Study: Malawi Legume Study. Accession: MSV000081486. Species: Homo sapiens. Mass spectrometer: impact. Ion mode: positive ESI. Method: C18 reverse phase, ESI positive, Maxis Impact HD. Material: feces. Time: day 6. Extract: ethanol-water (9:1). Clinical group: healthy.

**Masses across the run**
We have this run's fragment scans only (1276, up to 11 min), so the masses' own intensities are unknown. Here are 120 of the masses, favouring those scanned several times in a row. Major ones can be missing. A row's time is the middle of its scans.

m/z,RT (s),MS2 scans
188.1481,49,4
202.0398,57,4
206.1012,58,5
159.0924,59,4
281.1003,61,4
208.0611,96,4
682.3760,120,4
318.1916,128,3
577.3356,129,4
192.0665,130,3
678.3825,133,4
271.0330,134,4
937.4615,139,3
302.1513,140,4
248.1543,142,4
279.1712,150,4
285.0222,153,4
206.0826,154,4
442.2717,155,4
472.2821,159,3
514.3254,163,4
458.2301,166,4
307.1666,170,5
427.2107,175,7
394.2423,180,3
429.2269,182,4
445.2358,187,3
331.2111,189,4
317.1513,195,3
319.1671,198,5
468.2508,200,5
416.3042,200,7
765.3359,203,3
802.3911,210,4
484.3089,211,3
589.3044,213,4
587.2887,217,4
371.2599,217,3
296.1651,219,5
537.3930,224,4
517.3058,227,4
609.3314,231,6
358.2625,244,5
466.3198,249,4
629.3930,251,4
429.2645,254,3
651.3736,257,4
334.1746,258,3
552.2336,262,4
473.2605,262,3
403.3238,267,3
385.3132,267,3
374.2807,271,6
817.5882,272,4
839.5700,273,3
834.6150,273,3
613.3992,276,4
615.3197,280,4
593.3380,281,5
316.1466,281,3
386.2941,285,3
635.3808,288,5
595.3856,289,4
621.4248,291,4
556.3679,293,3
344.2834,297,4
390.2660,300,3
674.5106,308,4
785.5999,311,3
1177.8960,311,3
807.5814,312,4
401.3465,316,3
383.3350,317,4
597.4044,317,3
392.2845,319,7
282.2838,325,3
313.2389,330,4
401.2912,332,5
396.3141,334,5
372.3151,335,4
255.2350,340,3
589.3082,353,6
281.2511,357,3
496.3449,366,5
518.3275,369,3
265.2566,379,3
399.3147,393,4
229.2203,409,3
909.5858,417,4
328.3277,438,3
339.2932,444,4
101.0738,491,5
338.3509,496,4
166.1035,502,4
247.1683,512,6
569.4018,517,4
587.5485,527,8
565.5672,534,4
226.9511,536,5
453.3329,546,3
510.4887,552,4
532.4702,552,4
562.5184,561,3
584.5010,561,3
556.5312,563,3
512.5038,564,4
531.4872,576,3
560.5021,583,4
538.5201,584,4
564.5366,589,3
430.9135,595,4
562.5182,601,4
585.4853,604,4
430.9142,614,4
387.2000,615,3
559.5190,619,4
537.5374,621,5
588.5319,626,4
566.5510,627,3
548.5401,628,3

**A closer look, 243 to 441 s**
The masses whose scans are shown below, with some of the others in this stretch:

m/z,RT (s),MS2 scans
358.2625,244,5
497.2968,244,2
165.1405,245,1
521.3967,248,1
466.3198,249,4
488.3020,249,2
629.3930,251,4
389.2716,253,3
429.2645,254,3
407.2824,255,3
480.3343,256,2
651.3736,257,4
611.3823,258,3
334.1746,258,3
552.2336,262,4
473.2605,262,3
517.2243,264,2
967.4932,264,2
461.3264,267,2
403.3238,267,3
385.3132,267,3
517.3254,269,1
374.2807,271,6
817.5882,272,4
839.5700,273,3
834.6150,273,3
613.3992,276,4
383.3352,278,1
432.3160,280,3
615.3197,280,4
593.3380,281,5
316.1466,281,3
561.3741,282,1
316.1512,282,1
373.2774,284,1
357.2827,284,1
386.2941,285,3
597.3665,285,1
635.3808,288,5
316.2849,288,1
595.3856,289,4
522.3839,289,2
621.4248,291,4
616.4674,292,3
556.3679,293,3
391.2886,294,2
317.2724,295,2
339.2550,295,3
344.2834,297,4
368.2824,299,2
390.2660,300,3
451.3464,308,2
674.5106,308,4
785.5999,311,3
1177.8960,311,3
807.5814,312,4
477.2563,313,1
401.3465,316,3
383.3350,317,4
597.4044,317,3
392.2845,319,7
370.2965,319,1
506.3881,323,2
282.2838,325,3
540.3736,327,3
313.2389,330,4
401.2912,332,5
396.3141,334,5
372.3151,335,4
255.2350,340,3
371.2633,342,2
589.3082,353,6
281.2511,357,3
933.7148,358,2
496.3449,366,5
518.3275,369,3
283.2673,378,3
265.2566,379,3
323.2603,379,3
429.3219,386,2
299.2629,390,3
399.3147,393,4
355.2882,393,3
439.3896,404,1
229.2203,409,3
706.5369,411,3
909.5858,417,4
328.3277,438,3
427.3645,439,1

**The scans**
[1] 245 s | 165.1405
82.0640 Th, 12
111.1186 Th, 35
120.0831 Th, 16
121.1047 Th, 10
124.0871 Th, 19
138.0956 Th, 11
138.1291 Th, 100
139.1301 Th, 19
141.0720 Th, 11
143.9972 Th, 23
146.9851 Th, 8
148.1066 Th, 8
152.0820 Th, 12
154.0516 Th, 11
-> Losses from the precursor: HCN to 138.1291, C2H7N to 120.0831. Small ions: 138.1291 C9H16N+. No confident formula. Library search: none.

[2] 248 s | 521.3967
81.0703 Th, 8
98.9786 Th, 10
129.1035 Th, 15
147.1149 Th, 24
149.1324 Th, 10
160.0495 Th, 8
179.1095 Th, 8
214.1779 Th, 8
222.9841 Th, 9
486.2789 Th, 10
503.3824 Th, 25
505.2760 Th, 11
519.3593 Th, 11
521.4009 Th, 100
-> Small ions: 149.1324 C11H17+, 129.1035 C6H13N2O+, 81.0703 C6H9+. No confident formula. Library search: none.

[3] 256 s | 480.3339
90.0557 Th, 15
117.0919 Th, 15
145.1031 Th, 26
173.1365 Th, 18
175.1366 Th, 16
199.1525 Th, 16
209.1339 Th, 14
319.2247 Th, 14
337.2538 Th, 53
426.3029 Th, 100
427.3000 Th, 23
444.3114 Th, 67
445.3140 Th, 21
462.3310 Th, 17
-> Composition C27H46NO6+; not identified further. Class: Steroids and steroid derivatives.
Possible structures for C27H45NO6 [M+H]+ (probability): Cholylsarcosine, CC(CCC(=O)N(C)CC(=O)O)C1CCC2C3C(O)CC4CC(O)CCC4(C)C3CC(O)C12C (10%) | CC(CCC(=O)NCCC(=O)O)C1CCC2C3C(O)CC4CC(O)CCC4(C)C3CC(O)C12C (4%) | something else (86%)

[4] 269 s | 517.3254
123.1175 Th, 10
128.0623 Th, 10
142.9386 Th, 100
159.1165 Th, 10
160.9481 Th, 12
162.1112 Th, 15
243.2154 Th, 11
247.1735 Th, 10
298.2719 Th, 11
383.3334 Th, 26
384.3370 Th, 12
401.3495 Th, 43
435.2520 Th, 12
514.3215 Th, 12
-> Small ions: 159.1165 C12H15+, 123.1175 C9H15+. No confident formula. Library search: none.

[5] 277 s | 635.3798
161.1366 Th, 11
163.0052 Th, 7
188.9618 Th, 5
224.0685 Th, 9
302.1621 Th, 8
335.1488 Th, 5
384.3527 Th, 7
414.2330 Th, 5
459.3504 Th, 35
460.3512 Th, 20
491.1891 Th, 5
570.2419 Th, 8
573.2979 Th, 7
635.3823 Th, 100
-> Losses from the precursor: C6H8O6 to 459.3504. Tentative composition C33H56NaO10+. This scan alone may not settle the call.

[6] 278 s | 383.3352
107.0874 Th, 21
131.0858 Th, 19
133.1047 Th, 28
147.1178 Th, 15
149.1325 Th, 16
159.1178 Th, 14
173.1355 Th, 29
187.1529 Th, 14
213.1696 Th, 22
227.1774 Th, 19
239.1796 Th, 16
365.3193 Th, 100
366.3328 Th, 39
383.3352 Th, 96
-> Small ions: 159.1178 C12H15+, 149.1325 C11H17+, 147.1178 C11H15+, 131.0858 C10H11+. No confident formula. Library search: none.

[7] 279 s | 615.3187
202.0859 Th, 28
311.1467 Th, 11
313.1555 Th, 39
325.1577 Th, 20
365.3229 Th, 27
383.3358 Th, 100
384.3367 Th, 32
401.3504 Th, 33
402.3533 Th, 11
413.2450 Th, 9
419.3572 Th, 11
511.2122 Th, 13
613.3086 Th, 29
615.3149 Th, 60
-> Tentative composition C33H44N4NaO6+. This scan alone may not settle the call.

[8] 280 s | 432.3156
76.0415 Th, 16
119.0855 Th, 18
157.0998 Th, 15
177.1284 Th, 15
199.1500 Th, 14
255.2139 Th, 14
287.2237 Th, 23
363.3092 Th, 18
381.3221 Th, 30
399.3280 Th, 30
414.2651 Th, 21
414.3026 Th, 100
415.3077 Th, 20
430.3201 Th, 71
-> Losses from the precursor: H2O to 414.3026. Small ions: 119.0855 C9H11+. No confident formula. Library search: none.

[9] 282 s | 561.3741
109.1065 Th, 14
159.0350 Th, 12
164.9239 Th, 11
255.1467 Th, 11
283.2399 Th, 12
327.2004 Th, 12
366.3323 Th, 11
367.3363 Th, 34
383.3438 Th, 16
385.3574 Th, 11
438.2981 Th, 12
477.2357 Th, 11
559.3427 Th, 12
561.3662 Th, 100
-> No confident formula. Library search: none.

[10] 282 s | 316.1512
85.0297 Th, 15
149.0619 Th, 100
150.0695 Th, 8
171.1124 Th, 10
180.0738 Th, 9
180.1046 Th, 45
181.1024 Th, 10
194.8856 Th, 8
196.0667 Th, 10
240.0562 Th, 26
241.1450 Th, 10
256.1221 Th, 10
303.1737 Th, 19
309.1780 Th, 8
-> Small ions: 85.0297 C4H5O2+. No confident formula. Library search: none.

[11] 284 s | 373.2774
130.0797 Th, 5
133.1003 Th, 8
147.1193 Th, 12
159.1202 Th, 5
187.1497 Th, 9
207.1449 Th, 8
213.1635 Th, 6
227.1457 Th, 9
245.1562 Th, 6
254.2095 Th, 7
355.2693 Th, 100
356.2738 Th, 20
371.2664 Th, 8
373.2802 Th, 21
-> Composition C24H37O3+; not identified further. This scan alone may not settle the call.

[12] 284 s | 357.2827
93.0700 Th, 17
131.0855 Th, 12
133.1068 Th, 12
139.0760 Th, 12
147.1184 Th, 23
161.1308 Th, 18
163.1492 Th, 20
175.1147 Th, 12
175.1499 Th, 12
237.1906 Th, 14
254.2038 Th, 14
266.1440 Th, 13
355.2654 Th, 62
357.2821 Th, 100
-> Small ions: 163.1492 C12H19+, 131.0855 C10H11+, 93.0700 C7H9+. No confident formula. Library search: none.

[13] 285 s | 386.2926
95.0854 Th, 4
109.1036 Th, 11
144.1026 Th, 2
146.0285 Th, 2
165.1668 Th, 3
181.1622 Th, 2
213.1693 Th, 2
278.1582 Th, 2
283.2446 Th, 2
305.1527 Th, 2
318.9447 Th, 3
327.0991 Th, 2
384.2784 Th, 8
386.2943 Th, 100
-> Small ions: 144.1026 C7H14NO2+, 95.0854 C7H11+. No confident formula. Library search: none.

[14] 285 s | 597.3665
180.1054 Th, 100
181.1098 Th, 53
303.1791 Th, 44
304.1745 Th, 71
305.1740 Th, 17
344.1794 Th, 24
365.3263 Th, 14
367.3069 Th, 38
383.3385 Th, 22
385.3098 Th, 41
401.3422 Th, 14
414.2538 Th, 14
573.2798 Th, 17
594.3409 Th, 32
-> Composition C33H49N4O6+; not identified further. This scan alone may not settle the call.

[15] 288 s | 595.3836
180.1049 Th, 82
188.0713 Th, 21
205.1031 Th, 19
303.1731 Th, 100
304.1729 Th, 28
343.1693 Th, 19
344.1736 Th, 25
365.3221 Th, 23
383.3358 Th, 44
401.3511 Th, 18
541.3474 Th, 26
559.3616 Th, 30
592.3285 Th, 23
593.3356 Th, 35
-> Losses from the precursor: 2 H2O to 559.3616. Composition C33H55O9+; not identified further. This scan alone may not settle the call.

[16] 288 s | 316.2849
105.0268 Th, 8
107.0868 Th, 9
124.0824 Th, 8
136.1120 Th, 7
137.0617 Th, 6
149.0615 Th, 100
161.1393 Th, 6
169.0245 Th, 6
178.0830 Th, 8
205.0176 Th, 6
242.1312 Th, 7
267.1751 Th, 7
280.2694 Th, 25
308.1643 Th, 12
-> Tentative composition C18H38NO3+. Much of the strong signal is not assigned to this ion.

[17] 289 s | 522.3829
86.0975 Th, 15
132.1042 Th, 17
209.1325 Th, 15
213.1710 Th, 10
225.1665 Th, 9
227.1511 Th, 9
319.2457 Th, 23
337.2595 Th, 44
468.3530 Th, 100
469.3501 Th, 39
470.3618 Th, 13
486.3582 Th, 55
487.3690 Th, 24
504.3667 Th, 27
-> Losses from the precursor: 3 H2O to 468.3530. Composition C30H52NO6+; not identified further.

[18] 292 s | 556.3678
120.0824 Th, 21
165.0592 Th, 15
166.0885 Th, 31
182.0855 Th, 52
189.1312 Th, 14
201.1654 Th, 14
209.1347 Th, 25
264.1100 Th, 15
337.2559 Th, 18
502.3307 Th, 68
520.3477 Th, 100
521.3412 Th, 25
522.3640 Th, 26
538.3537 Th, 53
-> Losses from the precursor: 2 H2O to 520.3477. Tentative composition C30H54NO6S+. Class: Steroids and steroid derivatives.

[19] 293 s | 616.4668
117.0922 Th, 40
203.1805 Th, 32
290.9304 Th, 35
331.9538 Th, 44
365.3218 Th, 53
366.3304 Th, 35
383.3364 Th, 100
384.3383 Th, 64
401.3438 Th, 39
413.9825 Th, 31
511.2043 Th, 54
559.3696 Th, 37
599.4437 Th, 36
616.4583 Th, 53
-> Tentative composition C30H66NO11+. This scan alone may not settle the call. Much of the strong signal is not assigned to this ion.

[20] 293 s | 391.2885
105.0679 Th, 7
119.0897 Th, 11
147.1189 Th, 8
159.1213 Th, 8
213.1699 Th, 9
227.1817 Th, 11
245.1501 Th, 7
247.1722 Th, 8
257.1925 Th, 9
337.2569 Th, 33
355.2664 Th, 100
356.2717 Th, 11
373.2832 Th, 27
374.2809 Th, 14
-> Losses from the precursor: 2 H2O to 355.2664, 3 H2O to 337.2569. Tentative composition C21H43O4S+.

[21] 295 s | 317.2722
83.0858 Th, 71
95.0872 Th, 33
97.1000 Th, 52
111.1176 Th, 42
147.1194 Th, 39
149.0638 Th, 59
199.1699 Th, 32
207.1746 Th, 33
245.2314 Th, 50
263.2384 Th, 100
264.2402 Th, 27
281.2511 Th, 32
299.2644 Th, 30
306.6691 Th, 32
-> Losses from the precursor: 2 H2O to 281.2511. Small ions: 111.1176 C8H15+, 97.1000 C7H13+, 83.0858 C6H11+. No confident formula. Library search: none.

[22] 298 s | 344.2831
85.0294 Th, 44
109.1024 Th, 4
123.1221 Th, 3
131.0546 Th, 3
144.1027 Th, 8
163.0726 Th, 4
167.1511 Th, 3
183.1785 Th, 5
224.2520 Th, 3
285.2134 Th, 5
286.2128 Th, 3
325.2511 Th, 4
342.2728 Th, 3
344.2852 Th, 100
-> Small ions: 144.1027 C7H14NO2+, 109.1024 C8H13+, 85.0294 C4H5O2+. No confident formula. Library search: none.

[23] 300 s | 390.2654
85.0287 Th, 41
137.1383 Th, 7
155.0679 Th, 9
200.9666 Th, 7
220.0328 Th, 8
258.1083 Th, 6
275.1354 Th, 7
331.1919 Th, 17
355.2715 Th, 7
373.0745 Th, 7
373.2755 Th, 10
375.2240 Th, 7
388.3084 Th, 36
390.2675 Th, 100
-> Losses from the precursor: C3H9N to 331.1919. Tentative composition C23H36NO4+.

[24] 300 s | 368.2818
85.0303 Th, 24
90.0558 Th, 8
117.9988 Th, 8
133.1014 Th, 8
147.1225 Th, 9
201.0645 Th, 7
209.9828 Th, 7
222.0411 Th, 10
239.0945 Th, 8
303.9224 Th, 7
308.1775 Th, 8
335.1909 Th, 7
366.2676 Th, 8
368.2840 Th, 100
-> Small ions: 133.1014 C10H13+, 90.0558 C3H8NO2+. No confident formula. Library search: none.

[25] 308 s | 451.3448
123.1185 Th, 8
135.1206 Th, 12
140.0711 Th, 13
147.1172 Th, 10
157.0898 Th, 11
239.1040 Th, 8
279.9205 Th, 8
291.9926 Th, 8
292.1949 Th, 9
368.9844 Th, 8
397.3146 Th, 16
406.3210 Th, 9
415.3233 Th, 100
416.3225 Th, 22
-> Losses from the precursor: 2 H2O to 415.3233, 3 H2O to 397.3146. Tentative composition C27H47O5+. This scan alone may not settle the call.

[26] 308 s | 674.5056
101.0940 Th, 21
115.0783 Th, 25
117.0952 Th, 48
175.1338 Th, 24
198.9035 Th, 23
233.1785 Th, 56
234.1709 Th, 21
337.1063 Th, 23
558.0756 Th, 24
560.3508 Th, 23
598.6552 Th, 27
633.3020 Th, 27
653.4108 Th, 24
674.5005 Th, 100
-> Tentative composition C33H72NO12+. This scan alone may not settle the call. Much of the strong signal is not assigned to this ion.

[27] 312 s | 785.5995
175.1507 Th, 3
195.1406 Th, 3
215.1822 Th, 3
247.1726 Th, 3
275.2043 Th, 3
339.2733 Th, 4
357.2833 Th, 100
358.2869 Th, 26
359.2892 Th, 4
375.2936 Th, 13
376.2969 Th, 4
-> Composition C48H81O8+; not identified further. This scan alone may not settle the call. Much of the strong signal is not assigned to this ion.

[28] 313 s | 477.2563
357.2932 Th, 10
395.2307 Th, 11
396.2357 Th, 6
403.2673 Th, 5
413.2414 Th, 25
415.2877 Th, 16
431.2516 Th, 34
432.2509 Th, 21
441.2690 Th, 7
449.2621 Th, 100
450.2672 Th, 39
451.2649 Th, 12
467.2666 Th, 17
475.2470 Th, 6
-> Losses from the precursor: CO to 449.2621, CH2O2 to 431.2516, CH2O2 + H2O to 413.2414. No confident formula. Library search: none.

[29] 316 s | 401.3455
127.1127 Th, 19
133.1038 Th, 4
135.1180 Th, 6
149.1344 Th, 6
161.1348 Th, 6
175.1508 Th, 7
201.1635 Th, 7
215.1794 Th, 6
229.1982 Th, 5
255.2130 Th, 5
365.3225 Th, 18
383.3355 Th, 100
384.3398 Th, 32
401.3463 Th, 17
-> Losses from the precursor: H2O to 383.3355, 2 H2O to 365.3225. Small ions: 135.1180 C10H15+, 127.1127 C8H15O+. Candidate ion formulas, none certain: C24H49O2S+, score 0.16. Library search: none.

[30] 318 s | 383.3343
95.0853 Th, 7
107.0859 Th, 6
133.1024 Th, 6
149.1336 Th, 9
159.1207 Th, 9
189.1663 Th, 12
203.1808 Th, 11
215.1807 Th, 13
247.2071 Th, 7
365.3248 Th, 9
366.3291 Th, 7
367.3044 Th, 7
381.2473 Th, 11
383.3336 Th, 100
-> Losses from the precursor: H2O to 365.3248. Tentative composition C27H43O+. This scan alone may not settle the call.

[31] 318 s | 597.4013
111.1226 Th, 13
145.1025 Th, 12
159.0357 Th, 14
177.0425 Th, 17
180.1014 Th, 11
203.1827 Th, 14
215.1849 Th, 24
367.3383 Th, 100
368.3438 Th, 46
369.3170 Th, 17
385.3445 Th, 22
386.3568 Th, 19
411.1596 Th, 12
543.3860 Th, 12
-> Tentative composition C33H57O9+. Class: Steroids and steroid derivatives.

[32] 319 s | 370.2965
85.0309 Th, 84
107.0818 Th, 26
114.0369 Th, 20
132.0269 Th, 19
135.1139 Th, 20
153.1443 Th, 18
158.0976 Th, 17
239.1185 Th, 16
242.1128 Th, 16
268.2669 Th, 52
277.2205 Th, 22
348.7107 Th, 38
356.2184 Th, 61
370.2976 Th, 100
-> Tentative composition C21H40NO4+. This scan alone may not settle the call. Much of the strong signal is not assigned to this ion.

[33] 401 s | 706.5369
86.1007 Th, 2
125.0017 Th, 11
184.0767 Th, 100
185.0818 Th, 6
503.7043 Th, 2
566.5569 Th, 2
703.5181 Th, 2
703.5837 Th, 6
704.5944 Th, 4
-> Ion C38H77NO8P+, likely [M+H]+ of C38H76NO8P; structure open.

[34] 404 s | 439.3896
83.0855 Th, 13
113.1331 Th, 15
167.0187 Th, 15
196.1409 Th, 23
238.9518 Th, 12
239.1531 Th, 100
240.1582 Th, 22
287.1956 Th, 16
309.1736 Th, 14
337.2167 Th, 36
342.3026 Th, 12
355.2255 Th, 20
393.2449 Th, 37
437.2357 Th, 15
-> Small ions: 113.1331 C8H17+, 83.0855 C6H11+. No confident formula. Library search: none.

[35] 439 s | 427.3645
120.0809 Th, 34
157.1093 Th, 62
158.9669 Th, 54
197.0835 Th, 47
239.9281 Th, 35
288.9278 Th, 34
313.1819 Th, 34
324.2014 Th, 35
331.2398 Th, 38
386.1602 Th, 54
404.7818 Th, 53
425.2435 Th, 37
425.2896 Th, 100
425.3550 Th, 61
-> Small ions: 120.0809 C8H10N+. No confident formula. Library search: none.

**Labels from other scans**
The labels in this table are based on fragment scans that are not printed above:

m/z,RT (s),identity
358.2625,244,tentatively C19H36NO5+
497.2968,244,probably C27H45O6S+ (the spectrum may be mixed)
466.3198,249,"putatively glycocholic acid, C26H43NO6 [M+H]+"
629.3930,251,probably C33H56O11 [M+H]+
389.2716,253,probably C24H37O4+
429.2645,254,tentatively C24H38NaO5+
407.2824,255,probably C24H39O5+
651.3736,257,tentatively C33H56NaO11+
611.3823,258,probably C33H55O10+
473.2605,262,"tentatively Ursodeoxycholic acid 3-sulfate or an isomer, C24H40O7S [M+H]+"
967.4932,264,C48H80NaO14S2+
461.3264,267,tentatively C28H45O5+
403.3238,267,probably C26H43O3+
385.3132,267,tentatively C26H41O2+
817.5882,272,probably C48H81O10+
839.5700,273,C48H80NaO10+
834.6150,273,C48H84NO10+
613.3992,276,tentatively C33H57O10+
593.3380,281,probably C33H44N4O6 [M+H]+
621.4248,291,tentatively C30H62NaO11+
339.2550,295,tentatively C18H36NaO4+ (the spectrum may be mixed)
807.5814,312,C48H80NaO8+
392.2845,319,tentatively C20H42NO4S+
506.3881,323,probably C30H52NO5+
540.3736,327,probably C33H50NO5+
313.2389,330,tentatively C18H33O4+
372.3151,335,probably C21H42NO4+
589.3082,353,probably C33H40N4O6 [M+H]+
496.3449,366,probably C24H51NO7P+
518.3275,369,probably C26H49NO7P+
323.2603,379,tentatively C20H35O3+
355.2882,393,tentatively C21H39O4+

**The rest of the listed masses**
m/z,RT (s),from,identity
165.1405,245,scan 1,unknown
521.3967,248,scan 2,unknown
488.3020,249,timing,probably [M+Na]+ of the molecule that gives 466.3198 (putatively glycocholic acid)
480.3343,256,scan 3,C27H46NO6+
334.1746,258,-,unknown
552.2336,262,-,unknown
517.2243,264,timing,probably [M+2Na-H]+ of the molecule that gives 473.2605 (tentatively Ursodeoxycholic acid 3-sulfate or an isomer)
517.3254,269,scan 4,unknown
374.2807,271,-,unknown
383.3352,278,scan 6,unknown
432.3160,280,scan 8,unknown
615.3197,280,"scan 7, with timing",probably [M+Na]+ of the molecule that gives 593.3380 (C33H44N4O6)
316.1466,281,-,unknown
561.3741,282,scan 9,unknown
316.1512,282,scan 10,unknown
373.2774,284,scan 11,probably C24H37O3+
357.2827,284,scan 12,unknown
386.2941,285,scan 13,unknown
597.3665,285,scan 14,probably C33H49N4O6+
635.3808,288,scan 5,tentatively C33H56NaO10+
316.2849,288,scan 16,tentatively C18H38NO3+ (the spectrum may be mixed)
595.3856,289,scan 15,probably C33H55O9+
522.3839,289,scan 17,C30H52NO6+
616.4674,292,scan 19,tentatively C30H66NO11+ (the spectrum may be mixed)
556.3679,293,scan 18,tentatively C30H54NO6S+
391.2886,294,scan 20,tentatively C21H43O4S+
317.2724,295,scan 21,unknown
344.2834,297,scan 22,unknown
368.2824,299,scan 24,unknown
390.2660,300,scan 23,tentatively C23H36NO4+
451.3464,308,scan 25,tentatively C27H47O5+
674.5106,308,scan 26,tentatively C33H72NO12+ (the spectrum may be mixed)
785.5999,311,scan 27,probably C48H81O8+ (the spectrum may be mixed)
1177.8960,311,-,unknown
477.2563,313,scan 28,unknown
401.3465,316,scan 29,unknown
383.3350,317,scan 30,tentatively C27H43O+
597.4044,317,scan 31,tentatively C33H57O9+
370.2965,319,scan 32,tentatively C21H40NO4+ (the spectrum may be mixed)
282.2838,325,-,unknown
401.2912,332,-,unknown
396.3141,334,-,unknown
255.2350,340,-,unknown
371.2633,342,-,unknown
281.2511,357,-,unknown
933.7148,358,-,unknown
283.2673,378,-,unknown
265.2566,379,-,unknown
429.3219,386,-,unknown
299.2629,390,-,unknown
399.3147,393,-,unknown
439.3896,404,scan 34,unknown
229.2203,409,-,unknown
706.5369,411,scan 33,probably C38H76NO8P [M+H]+
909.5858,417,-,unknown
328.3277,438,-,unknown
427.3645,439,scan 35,unknown

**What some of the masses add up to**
- At 249 s, 2 masses probably come from one molecule, putatively glycocholic acid (C26H43NO6): 466.3198 [M+H]+ and 488.3020 [M+Na]+.
- At 262 s, 2 masses probably come from one molecule, tentatively Ursodeoxycholic acid 3-sulfate or an isomer (C24H40O7S): 473.2605 [M+H]+ and 517.2243 [M+2Na-H]+.
- At 281 s, 2 masses probably come from one molecule, C33H44N4O6: 593.3380 [M+H]+ and 615.3197 [M+Na]+.